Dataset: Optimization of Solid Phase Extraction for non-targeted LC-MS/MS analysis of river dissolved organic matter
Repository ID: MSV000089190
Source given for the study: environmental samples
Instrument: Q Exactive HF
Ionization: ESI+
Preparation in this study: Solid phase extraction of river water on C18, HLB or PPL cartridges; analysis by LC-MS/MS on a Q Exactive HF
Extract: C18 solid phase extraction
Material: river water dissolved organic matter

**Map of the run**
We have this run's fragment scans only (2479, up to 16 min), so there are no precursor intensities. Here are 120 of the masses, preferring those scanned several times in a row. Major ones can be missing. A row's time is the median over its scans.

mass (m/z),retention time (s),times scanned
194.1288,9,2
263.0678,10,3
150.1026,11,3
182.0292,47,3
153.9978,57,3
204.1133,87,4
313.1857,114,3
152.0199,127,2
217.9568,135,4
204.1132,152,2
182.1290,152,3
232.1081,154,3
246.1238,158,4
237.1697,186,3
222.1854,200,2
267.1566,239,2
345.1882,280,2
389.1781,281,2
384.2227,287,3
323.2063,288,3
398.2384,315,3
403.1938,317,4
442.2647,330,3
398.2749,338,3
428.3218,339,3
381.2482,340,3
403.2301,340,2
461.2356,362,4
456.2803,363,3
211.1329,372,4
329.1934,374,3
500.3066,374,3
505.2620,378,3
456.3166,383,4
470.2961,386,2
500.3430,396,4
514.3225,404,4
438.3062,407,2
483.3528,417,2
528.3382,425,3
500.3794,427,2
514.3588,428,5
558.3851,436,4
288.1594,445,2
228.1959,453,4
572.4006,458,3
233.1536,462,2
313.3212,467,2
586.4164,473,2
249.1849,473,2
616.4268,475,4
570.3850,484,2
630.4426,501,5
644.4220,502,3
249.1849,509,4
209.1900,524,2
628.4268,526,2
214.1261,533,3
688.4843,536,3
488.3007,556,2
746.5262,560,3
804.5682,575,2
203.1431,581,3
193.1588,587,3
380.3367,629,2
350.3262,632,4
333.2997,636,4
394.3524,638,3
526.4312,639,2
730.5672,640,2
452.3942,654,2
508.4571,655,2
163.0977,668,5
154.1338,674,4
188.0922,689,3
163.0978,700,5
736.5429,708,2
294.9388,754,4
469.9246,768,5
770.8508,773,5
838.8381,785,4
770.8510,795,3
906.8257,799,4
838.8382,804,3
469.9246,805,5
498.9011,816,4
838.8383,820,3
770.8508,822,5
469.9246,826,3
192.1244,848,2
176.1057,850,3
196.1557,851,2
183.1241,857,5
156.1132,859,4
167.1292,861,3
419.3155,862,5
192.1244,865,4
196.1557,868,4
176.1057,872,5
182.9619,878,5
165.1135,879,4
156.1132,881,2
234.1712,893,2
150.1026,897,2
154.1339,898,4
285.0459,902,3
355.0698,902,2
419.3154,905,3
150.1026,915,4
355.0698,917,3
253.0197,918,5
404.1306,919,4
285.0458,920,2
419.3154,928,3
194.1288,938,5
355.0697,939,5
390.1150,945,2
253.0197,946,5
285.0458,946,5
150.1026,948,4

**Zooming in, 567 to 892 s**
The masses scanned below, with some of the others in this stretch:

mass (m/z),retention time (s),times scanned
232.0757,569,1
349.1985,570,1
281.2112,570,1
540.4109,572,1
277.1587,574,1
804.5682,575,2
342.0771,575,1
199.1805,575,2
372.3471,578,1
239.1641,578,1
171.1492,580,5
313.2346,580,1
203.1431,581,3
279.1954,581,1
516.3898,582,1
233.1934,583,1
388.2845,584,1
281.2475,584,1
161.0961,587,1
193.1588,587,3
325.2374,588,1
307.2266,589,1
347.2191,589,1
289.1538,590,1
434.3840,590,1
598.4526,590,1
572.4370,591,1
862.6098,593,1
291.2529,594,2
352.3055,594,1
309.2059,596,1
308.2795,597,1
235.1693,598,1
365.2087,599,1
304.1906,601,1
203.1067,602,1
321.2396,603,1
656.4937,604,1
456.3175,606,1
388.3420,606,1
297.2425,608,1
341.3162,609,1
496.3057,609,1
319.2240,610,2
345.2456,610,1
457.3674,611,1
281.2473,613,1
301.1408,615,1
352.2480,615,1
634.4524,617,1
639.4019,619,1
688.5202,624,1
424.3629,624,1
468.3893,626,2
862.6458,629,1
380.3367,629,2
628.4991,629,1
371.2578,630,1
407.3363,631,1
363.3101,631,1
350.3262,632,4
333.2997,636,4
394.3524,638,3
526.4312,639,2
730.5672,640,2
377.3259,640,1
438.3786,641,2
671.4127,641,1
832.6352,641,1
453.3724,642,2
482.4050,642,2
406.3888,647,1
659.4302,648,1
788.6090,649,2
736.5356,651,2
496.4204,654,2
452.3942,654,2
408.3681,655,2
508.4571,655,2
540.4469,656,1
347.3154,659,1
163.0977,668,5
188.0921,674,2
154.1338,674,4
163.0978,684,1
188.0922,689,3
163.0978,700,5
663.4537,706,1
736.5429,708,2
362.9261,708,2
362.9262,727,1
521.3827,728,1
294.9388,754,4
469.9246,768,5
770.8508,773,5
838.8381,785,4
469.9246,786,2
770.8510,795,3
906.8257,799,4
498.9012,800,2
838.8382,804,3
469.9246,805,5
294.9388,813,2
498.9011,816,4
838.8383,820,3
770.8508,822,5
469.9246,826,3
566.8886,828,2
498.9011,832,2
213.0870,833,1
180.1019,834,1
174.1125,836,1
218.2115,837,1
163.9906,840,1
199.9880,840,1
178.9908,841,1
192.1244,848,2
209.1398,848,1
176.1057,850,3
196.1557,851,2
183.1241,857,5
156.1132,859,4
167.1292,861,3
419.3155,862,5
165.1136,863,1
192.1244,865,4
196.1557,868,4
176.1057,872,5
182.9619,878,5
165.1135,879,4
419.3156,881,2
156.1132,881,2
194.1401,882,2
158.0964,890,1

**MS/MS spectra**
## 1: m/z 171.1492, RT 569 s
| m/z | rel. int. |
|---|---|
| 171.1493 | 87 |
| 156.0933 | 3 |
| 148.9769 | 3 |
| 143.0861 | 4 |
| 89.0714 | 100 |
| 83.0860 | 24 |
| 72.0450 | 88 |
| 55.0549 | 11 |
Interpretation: C9H19N2O+; most likely C9H18N2O as [M+H]+. No structure assigned.
Peak assignments:
55.0549: C4H7+
72.0450: C3H6NO+ loss of C6H13N
83.0860: C6H11+ loss of C3H8N2O
89.0714: C3H9N2O+ loss of C6H10
171.1493: C9H19N2O+ precursor
Candidates for C9H18N2O [M+H]+, with the chance of each:
3-Cyclohexyl-1,1-dimethylurea, CN(C)C(=O)NC1CCCCC1 (24%)
not listed (76%)

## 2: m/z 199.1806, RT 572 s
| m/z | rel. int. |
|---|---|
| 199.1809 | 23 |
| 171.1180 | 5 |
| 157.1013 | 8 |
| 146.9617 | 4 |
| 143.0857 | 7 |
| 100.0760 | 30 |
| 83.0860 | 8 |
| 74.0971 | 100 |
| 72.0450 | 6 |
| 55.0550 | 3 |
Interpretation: C11H23N2O+; most likely C11H22N2O as [M+H]+. No structure assigned. Likely class: Organic carbonic acids and derivatives.
Peak assignments:
72.0450: C3H6NO+
74.0971: C4H12N+
83.0860: C6H11+
100.0760: C5H10NO+ loss of C6H13N
199.1809: C11H23N2O+ precursor
Candidates for C11H22N2O [M+H]+, with the chance of each:
3-cyclohexyl-1,1-diethylurea, CCN(CC)C(=O)NC1CCCCC1 (20%)
not listed (80%)

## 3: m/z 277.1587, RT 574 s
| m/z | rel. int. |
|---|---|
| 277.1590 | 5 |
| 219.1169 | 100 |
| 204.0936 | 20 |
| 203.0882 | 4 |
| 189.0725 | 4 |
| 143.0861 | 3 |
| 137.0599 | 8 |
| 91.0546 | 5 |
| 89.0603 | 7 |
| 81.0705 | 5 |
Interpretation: Tentative composition C20H21O+.
Peak assignments:
81.0705: C6H9+
91.0546: C7H7+
204.0936: C16H12+•
219.1169: C17H15+ loss of C3H6O
277.1590: C20H21O+ precursor

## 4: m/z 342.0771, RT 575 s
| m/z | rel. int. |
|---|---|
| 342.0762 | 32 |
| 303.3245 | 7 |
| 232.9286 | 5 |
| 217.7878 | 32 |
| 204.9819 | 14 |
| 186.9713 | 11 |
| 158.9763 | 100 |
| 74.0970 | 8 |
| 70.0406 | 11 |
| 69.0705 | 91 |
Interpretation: [M+H]+, C15H17Cl2N3O2, CCCC1COC(Cn2cncn2)(c2ccc(Cl)cc2Cl)O1, Propiconazole [level 2]. Compound class: Benzene and substituted derivatives.
Peak assignments:
69.0705: C5H9+
158.9763: C7H5Cl2+
186.9713: C8H5Cl2O+
204.9819: C8H7Cl2O2+
342.0762: C15H18Cl2N3O2+ precursor

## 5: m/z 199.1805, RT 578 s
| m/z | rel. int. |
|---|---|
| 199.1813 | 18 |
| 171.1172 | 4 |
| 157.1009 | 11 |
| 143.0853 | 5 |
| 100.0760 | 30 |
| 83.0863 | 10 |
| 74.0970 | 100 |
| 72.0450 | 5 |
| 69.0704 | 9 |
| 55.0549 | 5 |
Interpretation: C11H23N2O+; most likely C11H22N2O as [M+H]+. No structure assigned. Likely class: Organic carbonic acids and derivatives.
Peak assignments:
55.0549: C4H7+
69.0704: C5H9+
72.0450: C3H6NO+
74.0970: C4H12N+
83.0863: C6H11+
100.0760: C5H10NO+ loss of C6H13N
199.1813: C11H23N2O+ precursor
Candidates for C11H22N2O [M+H]+, with the chance of each:
3-cyclohexyl-1,1-diethylurea, CCN(CC)C(=O)NC1CCCCC1 (20%)
not listed (80%)

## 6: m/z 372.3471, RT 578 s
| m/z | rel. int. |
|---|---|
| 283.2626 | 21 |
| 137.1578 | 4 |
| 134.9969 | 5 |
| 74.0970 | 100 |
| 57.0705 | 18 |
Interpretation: The ion is C22H46NO3+. Likely class: Fatty Acyls.
Peak assignments:
57.0705: C4H9+
74.0970: C4H12N+
283.2626: C18H35O2+ loss of C4H11NO

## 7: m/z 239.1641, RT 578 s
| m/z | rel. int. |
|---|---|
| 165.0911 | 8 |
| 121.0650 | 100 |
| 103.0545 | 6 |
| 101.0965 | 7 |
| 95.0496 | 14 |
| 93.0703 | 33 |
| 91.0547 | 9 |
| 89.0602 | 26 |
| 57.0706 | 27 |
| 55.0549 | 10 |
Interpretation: Tentatively 2-(2-butoxyethoxy)ethoxybenzene, CCCCOCCOCCOc1ccccc1 (C14H22O3, [M+H]+). Likely class: Phenol ethers.
Peak assignments:
55.0549: C4H7+
57.0706: C4H9+
91.0547: C7H7+
93.0703: C7H9+
95.0496: C6H7O+
101.0965: C6H13O+
103.0545: C8H7+
121.0650: C8H9O+
165.0911: C10H13O2+ loss of C4H10O
Candidates for C14H22O3 [M+H]+, with the chance of each:
2-(2-butoxyethoxy)ethoxybenzene, CCCCOCCOCCOc1ccccc1 (68%)
not listed (32%)

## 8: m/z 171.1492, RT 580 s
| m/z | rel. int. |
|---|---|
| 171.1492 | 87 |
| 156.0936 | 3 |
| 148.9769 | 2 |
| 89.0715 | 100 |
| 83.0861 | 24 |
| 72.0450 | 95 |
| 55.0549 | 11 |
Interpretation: C9H19N2O+; most likely C9H18N2O as [M+H]+. No structure assigned.
Peak assignments:
55.0549: C4H7+
72.0450: C3H6NO+ loss of C6H13N
83.0861: C6H11+ loss of C3H8N2O
89.0715: C3H9N2O+ loss of C6H10
171.1492: C9H19N2O+ precursor
Candidates for C9H18N2O [M+H]+, with the chance of each:
3-Cyclohexyl-1,1-dimethylurea, CN(C)C(=O)NC1CCCCC1 (24%)
not listed (76%)

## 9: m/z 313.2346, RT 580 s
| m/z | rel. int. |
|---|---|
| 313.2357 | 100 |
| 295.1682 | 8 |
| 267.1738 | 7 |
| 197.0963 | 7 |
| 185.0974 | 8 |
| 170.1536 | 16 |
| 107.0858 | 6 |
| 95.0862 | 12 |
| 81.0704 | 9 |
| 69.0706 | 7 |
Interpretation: The ion is C16H34NaO4+. Another ion of the same compound would help confirm this.
Peak assignments:
69.0706: C5H9+
81.0704: C6H9+
95.0862: C7H11+
107.0858: C8H11+
313.2357: C16H34NaO4+ precursor

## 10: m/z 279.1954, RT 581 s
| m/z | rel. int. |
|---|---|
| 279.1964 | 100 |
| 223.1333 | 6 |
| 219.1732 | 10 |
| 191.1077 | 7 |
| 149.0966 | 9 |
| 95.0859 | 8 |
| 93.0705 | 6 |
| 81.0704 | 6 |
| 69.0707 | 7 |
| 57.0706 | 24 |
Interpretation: The ion is C17H27O3+.
Peak assignments:
57.0706: C4H9+
69.0707: C5H9+
81.0704: C6H9+
93.0705: C7H9+
95.0859: C7H11+
149.0966: C10H13O+
191.1077: C12H15O2+ loss of C5H12O
223.1333: C13H19O3+ loss of C4H8
279.1964: C17H27O3+ precursor

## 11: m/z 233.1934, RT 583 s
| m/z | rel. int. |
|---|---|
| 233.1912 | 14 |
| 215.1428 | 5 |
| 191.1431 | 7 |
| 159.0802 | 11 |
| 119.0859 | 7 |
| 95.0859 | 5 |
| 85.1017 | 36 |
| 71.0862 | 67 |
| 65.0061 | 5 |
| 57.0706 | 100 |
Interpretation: C13H29OS+; most likely C13H28OS as [M+H]+. No structure assigned.
Peak assignments:
57.0706: C4H9+
65.0061: CH5OS+
71.0862: C5H11+
85.1017: C6H13+
95.0859: C7H11+
233.1912: C13H29OS+ precursor
Candidates for C13H28OS [M+H]+, with the chance of each:
1-methylsulfinyldodecane, CCCCCCCCCCCCS(C)=O (47%)
not listed (53%)

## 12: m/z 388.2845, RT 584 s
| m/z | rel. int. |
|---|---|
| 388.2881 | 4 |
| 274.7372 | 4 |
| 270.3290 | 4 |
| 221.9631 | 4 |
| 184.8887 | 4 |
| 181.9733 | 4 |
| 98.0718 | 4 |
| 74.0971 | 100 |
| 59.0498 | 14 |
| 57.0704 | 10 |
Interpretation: Tentative composition C24H38NO3+.
Peak assignments:
57.0704: C4H9+
59.0498: C3H7O+
74.0971: C4H12N+
388.2881: C24H38NO3+ precursor
Candidates for C24H37NO3 [M+H]+, with the chance of each:
CC(C)(C)NC(=O)C1CCC2C3CCC4=C(O)C(=O)CCC4(C)C3CCC12C (42%)
CC(C)(C)NC(=O)C1CCC2C3CCC4C(=O)C(=O)CCC4(C)C3CCC12C (5%)
not listed (53%)

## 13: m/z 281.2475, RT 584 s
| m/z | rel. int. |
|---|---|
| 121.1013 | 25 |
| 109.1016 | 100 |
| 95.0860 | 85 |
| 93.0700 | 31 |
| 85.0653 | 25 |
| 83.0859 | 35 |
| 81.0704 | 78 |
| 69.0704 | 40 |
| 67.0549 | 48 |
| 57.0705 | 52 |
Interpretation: The ion is C18H33O2+.
Peak assignments:
57.0705: C4H9+
67.0549: C5H7+
69.0704: C5H9+
81.0704: C6H9+
83.0859: C6H11+
85.0653: C5H9O+
93.0700: C7H9+
95.0860: C7H11+
109.1016: C8H13+
121.1013: C9H13+

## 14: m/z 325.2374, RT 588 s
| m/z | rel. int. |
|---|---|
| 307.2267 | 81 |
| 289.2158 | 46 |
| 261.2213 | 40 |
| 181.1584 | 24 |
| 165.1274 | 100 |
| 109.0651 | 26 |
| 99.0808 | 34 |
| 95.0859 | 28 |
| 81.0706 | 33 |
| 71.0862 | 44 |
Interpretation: C19H33O4+; most likely C19H32O4 as [M+H]+. No structure assigned.
Peak assignments:
71.0862: C5H11+
81.0706: C6H9+
95.0859: C7H11+
99.0808: C6H11O+
109.0651: C7H9O+
165.1274: C11H17O+
181.1584: C12H21O+
261.2213: C18H29O+ loss of CH2O2 + H2O
289.2158: C19H29O2+ loss of 2 H2O
307.2267: C19H31O3+ loss of H2O

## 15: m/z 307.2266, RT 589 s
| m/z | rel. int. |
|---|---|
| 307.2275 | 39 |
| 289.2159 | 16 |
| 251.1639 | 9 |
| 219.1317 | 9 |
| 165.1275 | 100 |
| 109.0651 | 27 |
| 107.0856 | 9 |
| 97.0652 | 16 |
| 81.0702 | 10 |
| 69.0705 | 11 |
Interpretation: Comes out with scan 14, and together they fit one molecule, C19H32O4, as [M+H]+ there and [M+H-H2O]+ here. So this ion is probably C19H31O3+.
Peak assignments:
69.0705: C5H9+
81.0702: C6H9+
97.0652: C6H9O+
107.0856: C8H11+
109.0651: C7H9O+
165.1275: C11H17O+
251.1639: C15H23O3+ loss of C4H8
289.2159: C19H29O2+ loss of H2O
307.2275: C19H31O3+ precursor

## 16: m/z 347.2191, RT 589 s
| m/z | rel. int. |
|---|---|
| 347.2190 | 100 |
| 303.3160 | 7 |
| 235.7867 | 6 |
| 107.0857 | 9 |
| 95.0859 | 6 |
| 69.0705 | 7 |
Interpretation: Appears at about the same time as scan 14, and the two masses fit one molecule, C19H32O4, as [M+H]+ there and [M+Na]+ here. So this ion is probably C19H32NaO4+.
Peak assignments:
69.0705: C5H9+
95.0859: C7H11+
107.0857: C8H11+
347.2190: C19H32NaO4+ precursor

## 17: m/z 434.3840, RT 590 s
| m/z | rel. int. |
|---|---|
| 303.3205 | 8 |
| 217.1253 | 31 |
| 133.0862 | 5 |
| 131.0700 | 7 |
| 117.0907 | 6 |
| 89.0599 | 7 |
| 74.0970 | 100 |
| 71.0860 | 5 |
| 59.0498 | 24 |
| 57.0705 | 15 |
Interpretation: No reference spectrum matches. No formula scored well. Low-mass fragments fit 133.0862 C6H13O3+, 117.0907 C6H13O2+, 89.0599 C4H9O2+, 71.0860 C5H11+.

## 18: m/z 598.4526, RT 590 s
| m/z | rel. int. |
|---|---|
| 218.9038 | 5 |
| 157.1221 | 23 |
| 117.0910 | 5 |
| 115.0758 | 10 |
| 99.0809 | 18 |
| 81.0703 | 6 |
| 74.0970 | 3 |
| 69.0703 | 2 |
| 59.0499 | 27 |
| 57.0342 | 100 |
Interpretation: C30H64NO10+; most likely C30H60O10 as [M+NH4]+. No structure assigned. Likely class: Organooxygen compounds.
Peak assignments:
57.0342: C3H5O+
59.0499: C3H7O+
81.0703: C6H9+
99.0809: C6H11O+
115.0758: C6H11O2+
117.0910: C6H13O2+
157.1221: C9H17O2+
Candidates for C30H60O10 [M+NH4]+, with the chance of each:
C=CCOCC(C)OCC(C)OCC(C)OCC(C)OCC(C)OCC(C)OCC(C)OCC(C)OCC(C)O (in silico) (18%)
C=CCOC(C)COC(C)COC(C)COC(C)COC(C)COC(C)COC(C)COC(C)COC(C)CO (in silico) (5%)
not listed (77%)

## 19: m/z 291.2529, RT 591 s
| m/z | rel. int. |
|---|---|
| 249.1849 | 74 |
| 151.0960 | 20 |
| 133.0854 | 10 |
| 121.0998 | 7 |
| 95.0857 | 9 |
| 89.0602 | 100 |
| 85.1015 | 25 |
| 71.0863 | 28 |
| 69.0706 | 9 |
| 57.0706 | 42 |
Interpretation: Tentatively 2-[2-(2-decoxyethoxy)ethoxy]ethanol, CCCCCCCCCCOCCOCCOCCO or a related isomer (C16H34O4, [M+H]+).
Peak assignments:
57.0706: C4H9+
69.0706: C5H9+
71.0863: C5H11+
85.1015: C6H13+
95.0857: C7H11+
151.0960: C6H15O4+

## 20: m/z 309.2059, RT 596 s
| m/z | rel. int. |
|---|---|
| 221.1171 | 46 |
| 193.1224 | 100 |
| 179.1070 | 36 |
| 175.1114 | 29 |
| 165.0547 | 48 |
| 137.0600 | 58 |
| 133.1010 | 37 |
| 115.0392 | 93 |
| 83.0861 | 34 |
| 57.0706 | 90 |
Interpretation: The ion is C18H29O4+.
Peak assignments:
57.0706: C4H9+
83.0861: C6H11+
115.0392: C5H7O3+
133.1010: C10H13+
137.0600: C8H9O2+
165.0547: C9H9O3+
175.1114: C12H15O+
179.1070: C11H15O2+
193.1224: C12H17O2+
221.1171: C13H17O3+ loss of C5H12O

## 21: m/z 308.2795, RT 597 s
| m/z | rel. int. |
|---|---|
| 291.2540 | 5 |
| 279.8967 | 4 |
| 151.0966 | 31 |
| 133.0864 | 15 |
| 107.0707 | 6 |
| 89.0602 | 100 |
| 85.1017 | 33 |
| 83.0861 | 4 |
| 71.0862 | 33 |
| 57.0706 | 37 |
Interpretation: Comes out with scan 19, and the two masses fit one molecule, C16H34O4, as [M+H]+ there and [M+NH4]+ here. So this ion is probably C16H38NO4+.
Peak assignments:
57.0706: C4H9+
71.0862: C5H11+
83.0861: C6H11+
85.1017: C6H13+
107.0707: C4H11O3+
151.0966: C6H15O4+
291.2540: C16H35O4+ loss of NH3
Candidates for C16H34O4 [M+NH4]+, with the chance of each:
2-[2-(2-decoxyethoxy)ethoxy]ethanol, CCCCCCCCCCOCCOCCOCCO (49%)
2-[2-[2-(8-methylnonoxy)ethoxy]ethoxy]ethanol, CC(C)CCCCCCCOCCOCCOCCO (14%)
2-[2-[2-(3-methylnonoxy)ethoxy]ethoxy]ethanol, CCCCCCC(C)CCOCCOCCOCCO (6%)
2-[2-[2-(7-methylnonoxy)ethoxy]ethoxy]ethanol, CCC(C)CCCCCCOCCOCCOCCO (4%)
not listed (27%)

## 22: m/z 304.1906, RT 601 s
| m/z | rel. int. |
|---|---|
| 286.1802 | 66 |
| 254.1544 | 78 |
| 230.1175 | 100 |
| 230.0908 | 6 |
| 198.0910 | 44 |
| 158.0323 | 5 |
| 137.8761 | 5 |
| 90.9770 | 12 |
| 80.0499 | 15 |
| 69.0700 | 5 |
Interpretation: The ion is C18H26NO3+.
Peak assignments:
69.0700: C5H9+
80.0499: C5H6N+
230.1175: C14H16NO2+ loss of C4H10O
254.1544: C17H20NO+
286.1802: C18H24NO2+ loss of H2O

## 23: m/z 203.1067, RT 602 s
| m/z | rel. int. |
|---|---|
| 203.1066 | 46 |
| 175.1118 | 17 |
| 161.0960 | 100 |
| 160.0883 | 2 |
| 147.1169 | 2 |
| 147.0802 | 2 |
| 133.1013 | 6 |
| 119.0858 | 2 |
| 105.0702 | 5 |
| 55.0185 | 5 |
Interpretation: The ion is C13H15O2+.
Peak assignments:
55.0185: C3H3O+
105.0702: C8H9+ loss of C5H6O2
133.1013: C10H13+ loss of C3H2O2
161.0960: C11H13O+ loss of C2H2O
175.1118: C12H15O+ loss of CO
203.1066: C13H15O2+ precursor

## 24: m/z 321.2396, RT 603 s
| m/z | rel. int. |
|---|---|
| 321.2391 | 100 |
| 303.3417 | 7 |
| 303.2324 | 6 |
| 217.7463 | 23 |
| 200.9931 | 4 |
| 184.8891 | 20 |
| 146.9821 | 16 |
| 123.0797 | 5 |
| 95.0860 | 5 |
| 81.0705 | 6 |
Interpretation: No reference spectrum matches. No formula scored well. Low-mass fragments fit 95.0860 C7H11+, 81.0705 C6H9+.

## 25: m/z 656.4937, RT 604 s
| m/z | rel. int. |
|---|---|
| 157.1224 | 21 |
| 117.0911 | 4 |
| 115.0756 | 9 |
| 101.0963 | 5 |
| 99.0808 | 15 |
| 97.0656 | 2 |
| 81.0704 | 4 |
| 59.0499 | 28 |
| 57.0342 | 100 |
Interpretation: C33H70NO11+; most likely C33H66O11 as [M+NH4]+. No structure assigned. Likely class: Organooxygen compounds.
Peak assignments:
57.0342: C3H5O+
59.0499: C3H7O+
99.0808: C6H11O+
101.0963: C6H13O+
115.0756: C6H11O2+
117.0911: C6H13O2+
157.1224: C9H17O2+
Candidates for C33H66O11 [M+NH4]+, with the chance of each:
C=CCOCC(C)OCC(C)OCC(C)OCC(C)OCC(C)OCC(C)OCC(C)OCC(C)OCC(C)OCC(C)O (in silico) (10%)
C=CCOC(C)COC(C)COC(C)COC(C)COC(C)COC(C)COC(C)COC(C)COC(C)COC(C)CO (in silico) (8%)
CCC(C)(C)C(=O)OCC(C)OCC(C)OCC(C)OCC(C)OCC(C)OCC(C)OCC(C)OCC(C)OCC(C)O (3%)
C=CCOCCCOCCCOCCCOCCCOCCCOCCCOCCCOCCCOCCCOCC(C)O (3%)
not listed (76%)

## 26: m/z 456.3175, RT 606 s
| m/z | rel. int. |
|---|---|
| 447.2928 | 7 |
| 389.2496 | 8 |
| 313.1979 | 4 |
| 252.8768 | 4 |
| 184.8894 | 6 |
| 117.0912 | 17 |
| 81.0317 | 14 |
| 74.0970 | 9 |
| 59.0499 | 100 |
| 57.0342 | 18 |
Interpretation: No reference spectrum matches. No formula scored well. Low-mass fragments fit 117.0912 C6H13O2+, 74.0970 C4H12N+.

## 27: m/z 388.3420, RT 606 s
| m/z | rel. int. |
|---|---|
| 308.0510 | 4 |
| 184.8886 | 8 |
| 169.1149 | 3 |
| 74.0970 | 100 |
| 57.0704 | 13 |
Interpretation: The ion is C22H46NO4+.
Peak assignments:
57.0704: C4H9+
74.0970: C4H12N+

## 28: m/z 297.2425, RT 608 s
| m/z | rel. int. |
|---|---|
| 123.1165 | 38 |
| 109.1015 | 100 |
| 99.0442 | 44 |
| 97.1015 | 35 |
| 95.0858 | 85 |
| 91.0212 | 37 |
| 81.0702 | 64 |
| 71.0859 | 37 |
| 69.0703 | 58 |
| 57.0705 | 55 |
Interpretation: The ion is C18H33O3+.
Peak assignments:
57.0705: C4H9+
69.0703: C5H9+
71.0859: C5H11+
81.0702: C6H9+
95.0858: C7H11+
97.1015: C7H13+
99.0442: C5H7O2+
109.1015: C8H13+
123.1165: C9H15+

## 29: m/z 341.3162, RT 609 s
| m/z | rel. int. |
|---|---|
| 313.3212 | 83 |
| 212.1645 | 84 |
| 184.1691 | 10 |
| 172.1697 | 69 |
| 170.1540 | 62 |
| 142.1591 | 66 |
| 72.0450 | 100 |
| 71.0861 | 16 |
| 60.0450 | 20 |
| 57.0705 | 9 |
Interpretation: C20H41N2O2+; most likely C20H40N2O2 as [M+H]+. No structure assigned.
Peak assignments:
57.0705: C4H9+
60.0450: C2H6NO+
71.0861: C5H11+
72.0450: C3H6NO+
142.1591: C9H20N+
170.1540: C10H20NO+
172.1697: C10H22NO+
184.1691: C11H22NO+
212.1645: C12H22NO2+
313.3212: C19H41N2O+ loss of CO

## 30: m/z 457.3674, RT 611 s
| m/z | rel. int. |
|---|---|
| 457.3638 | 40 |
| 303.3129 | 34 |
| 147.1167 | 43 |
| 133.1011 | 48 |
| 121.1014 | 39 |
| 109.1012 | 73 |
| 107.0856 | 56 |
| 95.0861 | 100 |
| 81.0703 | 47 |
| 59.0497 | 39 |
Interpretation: The ion is C30H49O3+. Likely class: Prenol lipids.
Peak assignments:
59.0497: C3H7O+
81.0703: C6H9+
95.0861: C7H11+
107.0856: C8H11+
109.1012: C8H13+
121.1014: C9H13+
133.1011: C10H13+
147.1167: C11H15+
457.3638: C30H49O3+ precursor

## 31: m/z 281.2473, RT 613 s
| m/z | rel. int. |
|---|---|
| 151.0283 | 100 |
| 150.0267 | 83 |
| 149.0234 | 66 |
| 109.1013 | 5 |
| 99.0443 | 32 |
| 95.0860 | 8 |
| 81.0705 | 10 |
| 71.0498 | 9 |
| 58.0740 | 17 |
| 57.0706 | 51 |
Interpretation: Tentative composition C18H33O2+. The call may need more than this one scan. Some main peaks are unassigned, so the spectrum may be mixed.

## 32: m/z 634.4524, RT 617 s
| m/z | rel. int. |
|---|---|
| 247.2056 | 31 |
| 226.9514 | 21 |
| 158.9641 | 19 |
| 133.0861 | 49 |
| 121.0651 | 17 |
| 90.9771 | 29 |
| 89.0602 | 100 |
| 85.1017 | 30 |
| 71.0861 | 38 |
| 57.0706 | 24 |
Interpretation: Tentatively Nonoxynol-9, CCCCCCCCCc1ccc(OCCOCCOCCOCCOCCOCCOCCOCCOCCO)cc1 (C33H60O10, [M+NH4]+).
Peak assignments:
57.0706: C4H9+
71.0861: C5H11+
85.1017: C6H13+
89.0602: C4H9O2+
121.0651: C8H9O+
133.0861: C6H13O3+
247.2056: C17H27O+
Candidates for C33H60O10 [M+NH4]+, with the chance of each:
Nonoxynol-9, CCCCCCCCCc1ccc(OCCOCCOCCOCCOCCOCCOCCOCCOCCO)cc1 (52%)
CCCCCCC(C)(C)c1ccc(OCCOCCOCCOCCOCCOCCOCCOCCOCCO)cc1 (8%)
CCC(C)CC(C)(CC)c1ccc(OCCOCCOCCOCCOCCOCCOCCOCCOCCO)cc1 (6%)
CCC(C)CCC(CC)c1ccc(OCCOCCOCCOCCOCCOCCOCCOCCOCCO)cc1 (6%)
not listed (28%)

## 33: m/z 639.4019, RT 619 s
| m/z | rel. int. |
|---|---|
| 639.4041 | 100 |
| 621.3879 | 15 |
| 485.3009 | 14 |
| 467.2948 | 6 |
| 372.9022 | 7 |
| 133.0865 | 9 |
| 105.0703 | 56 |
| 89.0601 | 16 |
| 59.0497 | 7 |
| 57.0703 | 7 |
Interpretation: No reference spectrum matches. No formula scored well. Low-mass fragments fit 133.0865 C6H13O3+, 105.0703 C8H9+, 89.0601 C4H9O2+, 59.0497 C3H7O+, 57.0703 C4H9+.

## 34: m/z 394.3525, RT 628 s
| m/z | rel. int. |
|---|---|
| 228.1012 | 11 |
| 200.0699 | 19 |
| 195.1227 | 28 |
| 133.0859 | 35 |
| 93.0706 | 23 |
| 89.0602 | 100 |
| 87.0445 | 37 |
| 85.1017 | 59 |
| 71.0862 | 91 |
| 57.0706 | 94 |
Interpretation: Tentatively 2-[2-[2-(2-tridecoxyethoxy)ethoxy]ethoxy]ethanol, CCCCCCCCCCCCCOCCOCCOCCOCCO or a related isomer (C21H44O5, [M+NH4]+). Likely class: Organooxygen compounds.
Peak assignments:
57.0706: C4H9+
71.0862: C5H11+
85.1017: C6H13+
87.0445: C4H7O2+
93.0706: C7H9+
195.1227: C8H19O5+

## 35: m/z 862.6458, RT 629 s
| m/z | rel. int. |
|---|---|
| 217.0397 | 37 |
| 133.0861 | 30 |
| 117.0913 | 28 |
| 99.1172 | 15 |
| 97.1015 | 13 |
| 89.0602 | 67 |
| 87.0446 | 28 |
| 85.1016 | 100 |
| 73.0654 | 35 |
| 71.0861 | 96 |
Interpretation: C43H92NO15+; most likely C43H88O15 as [M+NH4]+. No structure assigned.
Peak assignments:
71.0861: C5H11+
73.0654: C4H9O+
85.1016: C6H13+
87.0446: C4H7O2+
89.0602: C4H9O2+
97.1015: C7H13+
99.1172: C7H15+
117.0913: C6H13O2+
133.0861: C6H13O3+
Candidates for C43H88O15 [M+NH4]+, with the chance of each:
CCCCCCCCCCCCOCC(C)OCC(C)OCC(C)OCCOCCOCCOCCOCCOCCOCCOCCOCCOCCOCCO (in silico) (15%)
not listed (85%)

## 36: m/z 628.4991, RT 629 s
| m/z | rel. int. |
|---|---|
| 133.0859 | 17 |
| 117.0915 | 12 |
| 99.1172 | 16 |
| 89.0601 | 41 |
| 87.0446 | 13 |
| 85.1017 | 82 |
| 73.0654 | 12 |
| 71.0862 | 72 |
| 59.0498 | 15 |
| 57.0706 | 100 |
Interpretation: C32H70NO10+; most likely C32H66O10 as [M+NH4]+. No structure assigned. Likely class: Organooxygen compounds.
Peak assignments:
57.0706: C4H9+
59.0498: C3H7O+
71.0862: C5H11+
73.0654: C4H9O+
85.1017: C6H13+
87.0446: C4H7O2+
89.0601: C4H9O2+
99.1172: C7H15+
117.0915: C6H13O2+
133.0859: C6H13O3+
Candidates for C32H66O10 [M+NH4]+, with the chance of each:
CCCCCCCCCCOCC(C)OCC(C)OCC(C)OCC(C)OCCOCCOCCOCCOCCO (in silico) (17%)
not listed (83%)

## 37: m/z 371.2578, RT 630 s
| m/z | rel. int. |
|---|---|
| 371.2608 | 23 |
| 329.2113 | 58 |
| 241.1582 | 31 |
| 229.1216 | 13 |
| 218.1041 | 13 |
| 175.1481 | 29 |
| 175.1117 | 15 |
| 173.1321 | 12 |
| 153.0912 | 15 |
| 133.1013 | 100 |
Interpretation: The ion is C24H35O3+.
Peak assignments:
133.1013: C10H13+
153.0912: C9H13O2+
173.1321: C13H17+
175.1117: C12H15O+
175.1481: C13H19+
241.1582: C17H21O+
329.2113: C21H29O3+ loss of C3H6
371.2608: C24H35O3+ precursor

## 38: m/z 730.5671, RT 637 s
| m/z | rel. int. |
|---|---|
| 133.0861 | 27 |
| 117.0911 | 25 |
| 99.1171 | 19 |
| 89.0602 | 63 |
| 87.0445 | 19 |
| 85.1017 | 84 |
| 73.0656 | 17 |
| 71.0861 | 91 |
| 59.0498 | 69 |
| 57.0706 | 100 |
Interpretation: C37H80NO12+; most likely C37H76O12 as [M+NH4]+. No structure assigned. Likely class: Organooxygen compounds.
Peak assignments:
57.0706: C4H9+
59.0498: C3H7O+
71.0861: C5H11+
73.0656: C4H9O+
85.1017: C6H13+
87.0445: C4H7O2+
89.0602: C4H9O2+
99.1171: C7H15+
117.0911: C6H13O2+
133.0861: C6H13O3+
Candidates for C37H76O12 [M+NH4]+, with the chance of each:
CCCCCCCCCCCCOCC(C)OCC(C)OCC(C)OCCOCCOCCOCCOCCOCCOCCOCCO (in silico) (12%)
CCCCCCCCCCCCCCCOCCOCCOCCOCCOCCOCCOCCOCCOCCOCCOCCO (6%)
not listed (82%)

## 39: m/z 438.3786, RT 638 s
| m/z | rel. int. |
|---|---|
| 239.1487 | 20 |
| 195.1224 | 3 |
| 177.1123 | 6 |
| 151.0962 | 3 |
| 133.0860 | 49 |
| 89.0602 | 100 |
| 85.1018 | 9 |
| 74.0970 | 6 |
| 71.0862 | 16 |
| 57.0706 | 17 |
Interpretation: C23H52NO6+; most likely C23H48O6 as [M+NH4]+. No structure assigned. Likely class: Organooxygen compounds.
Peak assignments:
57.0706: C4H9+
71.0862: C5H11+
85.1018: C6H13+
239.1487: C10H23O6+
Candidates for C23H48O6 [M+NH4]+, with the chance of each:
2-[2-[2-[2-(2-tridecoxyethoxy)ethoxy]ethoxy]ethoxy]ethanol, CCCCCCCCCCCCCOCCOCCOCCOCCOCCO (19%)
CCCCCCCCCCCC(C)OCCOCCOCCOCCOCCO (in silico) (13%)
not listed (68%)

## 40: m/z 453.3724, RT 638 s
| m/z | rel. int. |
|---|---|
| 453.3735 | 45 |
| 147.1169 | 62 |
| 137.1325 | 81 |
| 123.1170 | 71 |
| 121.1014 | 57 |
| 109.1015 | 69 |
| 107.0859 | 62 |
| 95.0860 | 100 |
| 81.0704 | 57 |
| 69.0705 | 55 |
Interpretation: The ion is C31H49O2+.
Peak assignments:
69.0705: C5H9+
81.0704: C6H9+
95.0860: C7H11+
107.0859: C8H11+
109.1015: C8H13+
121.1014: C9H13+
123.1170: C9H15+
137.1325: C10H17+
147.1169: C11H15+
453.3735: C31H49O2+ precursor

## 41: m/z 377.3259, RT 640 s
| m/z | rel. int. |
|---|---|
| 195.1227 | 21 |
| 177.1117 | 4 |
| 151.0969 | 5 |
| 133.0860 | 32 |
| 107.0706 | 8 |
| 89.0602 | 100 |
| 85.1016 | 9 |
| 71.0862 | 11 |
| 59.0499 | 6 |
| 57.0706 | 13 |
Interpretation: Elutes with scan 34, and together they fit one molecule, C21H44O5, as [M+NH4]+ there and [M+H]+ here. Tentatively 2-[2-[2-(2-tridecoxyethoxy)ethoxy]ethoxy]ethanol, CCCCCCCCCCCCCOCCOCCOCCOCCO or a related isomer (C21H44O5, [M+H]+).
Peak assignments:
57.0706: C4H9+
59.0499: C3H7O+
71.0862: C5H11+
85.1016: C6H13+
107.0706: C4H11O3+
151.0969: C6H15O4+
195.1227: C8H19O5+

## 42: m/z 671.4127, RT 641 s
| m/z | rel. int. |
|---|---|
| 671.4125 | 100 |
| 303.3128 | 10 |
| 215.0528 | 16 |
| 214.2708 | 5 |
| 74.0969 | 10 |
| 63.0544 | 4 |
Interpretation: Tentative composition C37H60NaO9+.

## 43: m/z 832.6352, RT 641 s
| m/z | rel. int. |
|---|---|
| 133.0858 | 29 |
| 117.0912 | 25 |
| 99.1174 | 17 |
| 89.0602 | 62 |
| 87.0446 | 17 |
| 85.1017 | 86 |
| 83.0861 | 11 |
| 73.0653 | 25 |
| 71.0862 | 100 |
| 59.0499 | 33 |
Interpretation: C42H90NO14+; most likely C42H86O14 as [M+NH4]+. No structure assigned. Likely class: Organooxygen compounds.
Peak assignments:
59.0499: C3H7O+
71.0862: C5H11+
73.0653: C4H9O+
83.0861: C6H11+
85.1017: C6H13+
87.0446: C4H7O2+
89.0602: C4H9O2+
99.1174: C7H15+
117.0912: C6H13O2+
133.0858: C6H13O3+
Candidates for C42H86O14 [M+NH4]+, with the chance of each:
CCCCCCCCCCCCOCC(C)OCC(C)OCC(C)OCC(C)OCCOCCOCCOCCOCCOCCOCCOCCOCCO (in silico) (16%)
CCCCCCCCCCCCCCCCOCCOCCOCCOCCOCCOCCOCCOCCOCCOCCOCCOCCOCCO (6%)
not listed (78%)

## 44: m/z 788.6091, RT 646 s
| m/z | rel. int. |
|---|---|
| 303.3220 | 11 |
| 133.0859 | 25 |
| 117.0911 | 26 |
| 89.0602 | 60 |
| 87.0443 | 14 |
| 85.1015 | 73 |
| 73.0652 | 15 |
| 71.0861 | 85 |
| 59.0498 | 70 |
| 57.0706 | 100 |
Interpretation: C40H86NO13+; most likely C40H82O13 as [M+NH4]+. No structure assigned. Likely class: Organooxygen compounds.
Peak assignments:
57.0706: C4H9+
59.0498: C3H7O+
71.0861: C5H11+
73.0652: C4H9O+
85.1015: C6H13+
87.0443: C4H7O2+
89.0602: C4H9O2+
117.0911: C6H13O2+
133.0859: C6H13O3+
Candidates for C40H82O13 [M+NH4]+, with the chance of each:
CCCCCCCCCCCCOCC(C)OCC(C)OCC(C)OCC(C)OCCOCCOCCOCCOCCOCCOCCOCCO (in silico) (17%)
CCCCCCCCCCCCCCCCOCCOCCOCCOCCOCCOCCOCCOCCOCCOCCOCCOCCO (3%)
not listed (80%)

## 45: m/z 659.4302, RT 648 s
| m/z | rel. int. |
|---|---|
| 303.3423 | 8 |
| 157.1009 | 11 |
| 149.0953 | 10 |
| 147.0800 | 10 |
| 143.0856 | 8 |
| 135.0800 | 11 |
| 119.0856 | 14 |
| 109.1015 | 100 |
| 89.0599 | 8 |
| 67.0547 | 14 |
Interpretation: Level 3: C42H58O6 | [M+H]+ | Fucoxanthin or isomer | CC(=O)OC1CC(C)(C)C(=C=CC(C)=CC=CC(C)=CC=CC=C(C)C=CC=C(C)C(=O)CC23OC2(C)CC(O)CC3(C)C)C(C)(O)C1. Compound class: Prenol lipids.
Peak assignments:
67.0547: C5H7+
109.1015: C8H13+
119.0856: C9H11+
135.0800: C9H11O+
143.0856: C11H11+
147.0800: C10H11O+
149.0953: C10H13O+
157.1009: C12H13+

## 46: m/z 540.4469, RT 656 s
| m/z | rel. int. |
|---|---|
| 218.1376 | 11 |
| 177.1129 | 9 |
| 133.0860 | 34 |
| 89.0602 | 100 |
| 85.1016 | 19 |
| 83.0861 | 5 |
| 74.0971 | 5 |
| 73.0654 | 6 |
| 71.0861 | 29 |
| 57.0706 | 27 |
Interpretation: C28H62NO8+; most likely C28H58O8 as [M+NH4]+. No structure assigned. Likely class: Organooxygen compounds.
Peak assignments:
57.0706: C4H9+
71.0861: C5H11+
73.0654: C4H9O+
83.0861: C6H11+
85.1016: C6H13+
Candidates for C28H58O8 [M+NH4]+, with the chance of each:
CCCCCCCCCCCCCCOCCOCCOCCOCCOCCOCCOCCO (48%)
not listed (52%)

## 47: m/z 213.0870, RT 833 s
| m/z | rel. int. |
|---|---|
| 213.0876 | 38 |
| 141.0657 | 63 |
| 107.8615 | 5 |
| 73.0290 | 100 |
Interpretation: C9H13N2O4+; most likely C9H12N2O4 as [M+H]+. No structure assigned.
Peak assignments:
73.0290: C3H5O2+
141.0657: C6H9N2O2+ loss of C3H4O2
213.0876: C9H13N2O4+ precursor

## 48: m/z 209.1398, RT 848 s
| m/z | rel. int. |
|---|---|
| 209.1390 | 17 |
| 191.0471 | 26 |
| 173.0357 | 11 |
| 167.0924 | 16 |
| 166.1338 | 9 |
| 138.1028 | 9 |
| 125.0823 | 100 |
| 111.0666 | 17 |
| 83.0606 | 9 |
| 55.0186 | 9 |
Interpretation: Tentative composition C10H17N4O+.
Peak assignments:
55.0186: C3H3O+
83.0606: C4H7N2+
111.0666: C4H7N4+ loss of C6H10O
125.0823: C5H9N4+ loss of C5H8O
138.1028: C7H12N3+ loss of C3H5NO
166.1338: C9H16N3+ loss of HNCO
167.0924: C7H11N4O+ loss of C3H6
209.1390: C10H17N4O+ precursor

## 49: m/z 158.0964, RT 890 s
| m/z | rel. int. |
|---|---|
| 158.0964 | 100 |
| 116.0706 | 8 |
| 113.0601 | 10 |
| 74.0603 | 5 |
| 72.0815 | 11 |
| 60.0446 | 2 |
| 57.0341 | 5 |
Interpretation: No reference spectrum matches. No formula scored well.

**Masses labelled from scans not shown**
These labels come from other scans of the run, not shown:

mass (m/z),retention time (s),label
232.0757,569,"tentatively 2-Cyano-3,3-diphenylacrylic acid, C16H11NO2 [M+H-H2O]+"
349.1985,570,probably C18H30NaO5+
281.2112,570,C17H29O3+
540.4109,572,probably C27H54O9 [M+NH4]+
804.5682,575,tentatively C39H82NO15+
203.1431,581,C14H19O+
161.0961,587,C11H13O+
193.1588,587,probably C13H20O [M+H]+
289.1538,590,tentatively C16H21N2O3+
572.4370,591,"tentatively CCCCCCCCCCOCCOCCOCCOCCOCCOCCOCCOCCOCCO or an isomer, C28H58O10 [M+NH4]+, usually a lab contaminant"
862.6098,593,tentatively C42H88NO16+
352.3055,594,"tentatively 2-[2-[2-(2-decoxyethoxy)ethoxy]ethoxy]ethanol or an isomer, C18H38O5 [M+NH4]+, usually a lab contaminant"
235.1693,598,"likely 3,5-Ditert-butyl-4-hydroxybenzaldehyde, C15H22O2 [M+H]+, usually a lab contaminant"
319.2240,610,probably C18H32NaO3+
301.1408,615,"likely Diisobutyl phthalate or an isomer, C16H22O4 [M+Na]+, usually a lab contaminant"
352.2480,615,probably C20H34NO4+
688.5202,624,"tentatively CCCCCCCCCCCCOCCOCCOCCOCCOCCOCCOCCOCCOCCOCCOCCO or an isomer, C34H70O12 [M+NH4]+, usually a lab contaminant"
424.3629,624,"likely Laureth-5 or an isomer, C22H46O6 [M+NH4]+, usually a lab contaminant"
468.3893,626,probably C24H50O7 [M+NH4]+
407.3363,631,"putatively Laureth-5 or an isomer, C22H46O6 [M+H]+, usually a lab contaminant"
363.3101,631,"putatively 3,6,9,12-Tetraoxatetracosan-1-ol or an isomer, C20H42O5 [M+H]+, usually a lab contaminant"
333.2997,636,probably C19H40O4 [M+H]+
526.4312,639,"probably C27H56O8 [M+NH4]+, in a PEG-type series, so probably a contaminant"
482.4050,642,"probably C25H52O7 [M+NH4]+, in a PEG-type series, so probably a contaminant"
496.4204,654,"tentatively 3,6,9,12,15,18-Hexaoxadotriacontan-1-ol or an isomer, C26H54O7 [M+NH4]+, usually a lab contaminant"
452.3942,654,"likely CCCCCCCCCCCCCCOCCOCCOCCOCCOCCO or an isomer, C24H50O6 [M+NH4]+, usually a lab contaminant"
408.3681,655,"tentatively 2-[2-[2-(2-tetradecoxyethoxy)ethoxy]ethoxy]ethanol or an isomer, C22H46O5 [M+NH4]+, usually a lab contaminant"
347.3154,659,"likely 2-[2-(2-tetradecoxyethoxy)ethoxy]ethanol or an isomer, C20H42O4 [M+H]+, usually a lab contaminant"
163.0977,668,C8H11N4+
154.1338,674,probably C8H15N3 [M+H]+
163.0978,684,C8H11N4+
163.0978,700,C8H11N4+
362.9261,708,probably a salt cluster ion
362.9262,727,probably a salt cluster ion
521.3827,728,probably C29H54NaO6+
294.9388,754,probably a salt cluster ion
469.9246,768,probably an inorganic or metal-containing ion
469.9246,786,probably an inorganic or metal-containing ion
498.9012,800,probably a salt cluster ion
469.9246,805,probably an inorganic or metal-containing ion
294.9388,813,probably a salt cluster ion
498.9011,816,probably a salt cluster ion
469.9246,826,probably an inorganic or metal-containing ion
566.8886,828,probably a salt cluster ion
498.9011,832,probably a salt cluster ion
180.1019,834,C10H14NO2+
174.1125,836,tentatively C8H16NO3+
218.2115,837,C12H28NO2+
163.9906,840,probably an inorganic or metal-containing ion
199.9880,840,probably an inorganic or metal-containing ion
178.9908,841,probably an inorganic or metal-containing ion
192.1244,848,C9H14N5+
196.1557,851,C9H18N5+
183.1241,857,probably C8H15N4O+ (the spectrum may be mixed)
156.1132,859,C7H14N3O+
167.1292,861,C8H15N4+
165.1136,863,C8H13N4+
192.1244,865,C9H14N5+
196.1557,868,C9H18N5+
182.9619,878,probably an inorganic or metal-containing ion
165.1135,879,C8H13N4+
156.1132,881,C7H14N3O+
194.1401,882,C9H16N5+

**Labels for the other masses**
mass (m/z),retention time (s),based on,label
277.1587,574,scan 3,tentatively C20H21O+
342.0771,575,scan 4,"putatively Propiconazole, C15H17Cl2N3O2 [M+H]+"
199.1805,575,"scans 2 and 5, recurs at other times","probably C11H22N2O [M+H]+ (perhaps background, or a peak's tail)"
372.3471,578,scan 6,C22H46NO3+
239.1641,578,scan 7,"tentatively 2-(2-butoxyethoxy)ethoxybenzene, C14H22O3 [M+H]+"
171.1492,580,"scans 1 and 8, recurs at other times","probably C9H18N2O [M+H]+ (perhaps background, or a peak's tail)"
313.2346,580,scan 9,probably C16H34NaO4+
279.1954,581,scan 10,C17H27O3+
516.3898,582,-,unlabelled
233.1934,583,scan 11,probably C13H28OS [M+H]+
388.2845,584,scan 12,tentatively C24H38NO3+
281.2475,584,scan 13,C18H33O2+
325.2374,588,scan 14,probably C19H32O4 [M+H]+
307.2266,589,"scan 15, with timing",probably [M+H-H2O]+ of the molecule that gives 325.2374 (C19H32O4)
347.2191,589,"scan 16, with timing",probably [M+Na]+ of the molecule that gives 325.2374 (C19H32O4)
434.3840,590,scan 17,unlabelled
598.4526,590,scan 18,probably C30H60O10 [M+NH4]+
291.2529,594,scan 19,"tentatively 2-[2-(2-decoxyethoxy)ethoxy]ethanol or an isomer, C16H34O4 [M+H]+, usually a lab contaminant"
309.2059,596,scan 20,C18H29O4+
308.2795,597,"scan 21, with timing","probably [M+NH4]+ of the molecule that gives 291.2529 (tentatively 2-[2-(2-decoxyethoxy)ethoxy]ethanol or an isomer), usually a lab contaminant"
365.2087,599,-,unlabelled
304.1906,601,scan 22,C18H26NO3+
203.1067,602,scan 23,C13H15O2+
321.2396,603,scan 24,unlabelled
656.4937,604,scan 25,probably C33H66O11 [M+NH4]+
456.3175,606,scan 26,unlabelled
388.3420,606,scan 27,C22H46NO4+
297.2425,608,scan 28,C18H33O3+
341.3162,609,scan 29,probably C20H40N2O2 [M+H]+
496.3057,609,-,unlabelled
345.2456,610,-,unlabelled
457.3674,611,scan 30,C30H49O3+
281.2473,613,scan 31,tentatively C18H33O2+ (the spectrum may be mixed)
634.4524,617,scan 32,"tentatively Nonoxynol-9, C33H60O10 [M+NH4]+, usually a lab contaminant"
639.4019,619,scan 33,unlabelled
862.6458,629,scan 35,probably C43H88O15 [M+NH4]+
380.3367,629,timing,"probably [M+NH4]+ of the molecule that gives 363.3101 (putatively 3,6,9,12-Tetraoxatetracosan-1-ol or an isomer), usually a lab contaminant"
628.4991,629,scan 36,"probably C32H66O10 [M+NH4]+, in a PEG-type series, so probably a contaminant"
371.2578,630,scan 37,C24H35O3+
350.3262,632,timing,probably [M+NH4]+ of the molecule that gives 333.2997 (C19H40O4)
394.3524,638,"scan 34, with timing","probably [M+NH4]+ of the molecule that gives 377.3259 (C21H44O5), usually a lab contaminant"
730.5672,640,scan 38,probably C37H76O12 [M+NH4]+
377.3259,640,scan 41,"tentatively 2-[2-[2-(2-tridecoxyethoxy)ethoxy]ethoxy]ethanol or an isomer, C21H44O5 [M+H]+, usually a lab contaminant"
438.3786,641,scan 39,"probably C23H48O6 [M+NH4]+, in a PEG-type series, so probably a contaminant"
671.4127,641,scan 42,tentatively C37H60NaO9+
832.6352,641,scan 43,probably C42H86O14 [M+NH4]+
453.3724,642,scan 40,C31H49O2+
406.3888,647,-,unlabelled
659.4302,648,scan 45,"tentatively Fucoxanthin or an isomer, C42H58O6 [M+H]+"
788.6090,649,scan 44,probably C40H82O13 [M+NH4]+
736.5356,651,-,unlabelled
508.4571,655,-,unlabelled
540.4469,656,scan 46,"probably C28H58O8 [M+NH4]+, in a PEG-type series, so probably a contaminant"
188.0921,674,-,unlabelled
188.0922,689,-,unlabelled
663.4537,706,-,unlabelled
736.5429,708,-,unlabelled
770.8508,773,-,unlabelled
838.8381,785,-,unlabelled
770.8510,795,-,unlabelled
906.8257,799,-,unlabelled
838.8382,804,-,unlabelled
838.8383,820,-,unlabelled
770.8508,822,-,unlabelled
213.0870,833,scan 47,probably C9H12N2O4 [M+H]+
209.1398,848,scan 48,tentatively C10H17N4O+
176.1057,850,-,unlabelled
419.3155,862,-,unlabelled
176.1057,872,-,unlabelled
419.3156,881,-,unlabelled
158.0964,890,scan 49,unlabelled

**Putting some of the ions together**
- At 588 s, 3 masses probably come from one molecule, C19H32O4: 325.2374 [M+H]+, 347.2191 [M+Na]+ and 307.2266 [M+H-H2O]+.
- At 594 s, 2 masses probably come from one molecule, tentatively 2-[2-(2-decoxyethoxy)ethoxy]ethanol or an isomer (C16H34O4), usually a lab contaminant: 291.2529 [M+H]+ and 308.2795 [M+NH4]+.
- At 631 s, 2 masses probably come from one molecule, putatively 3,6,9,12-Tetraoxatetracosan-1-ol or an isomer (C20H42O5), usually a lab contaminant: 363.3101 [M+H]+ and 380.3367 [M+NH4]+.
- At 636 s, 2 masses probably come from one molecule, C19H40O4: 333.2997 [M+H]+ and 350.3262 [M+NH4]+.
- At 640 s, 2 masses probably come from one molecule, tentatively 2-[2-[2-(2-tridecoxyethoxy)ethoxy]ethoxy]ethanol or an isomer (C21H44O5), usually a lab contaminant: 377.3259 [M+H]+ and 394.3524 [M+NH4]+.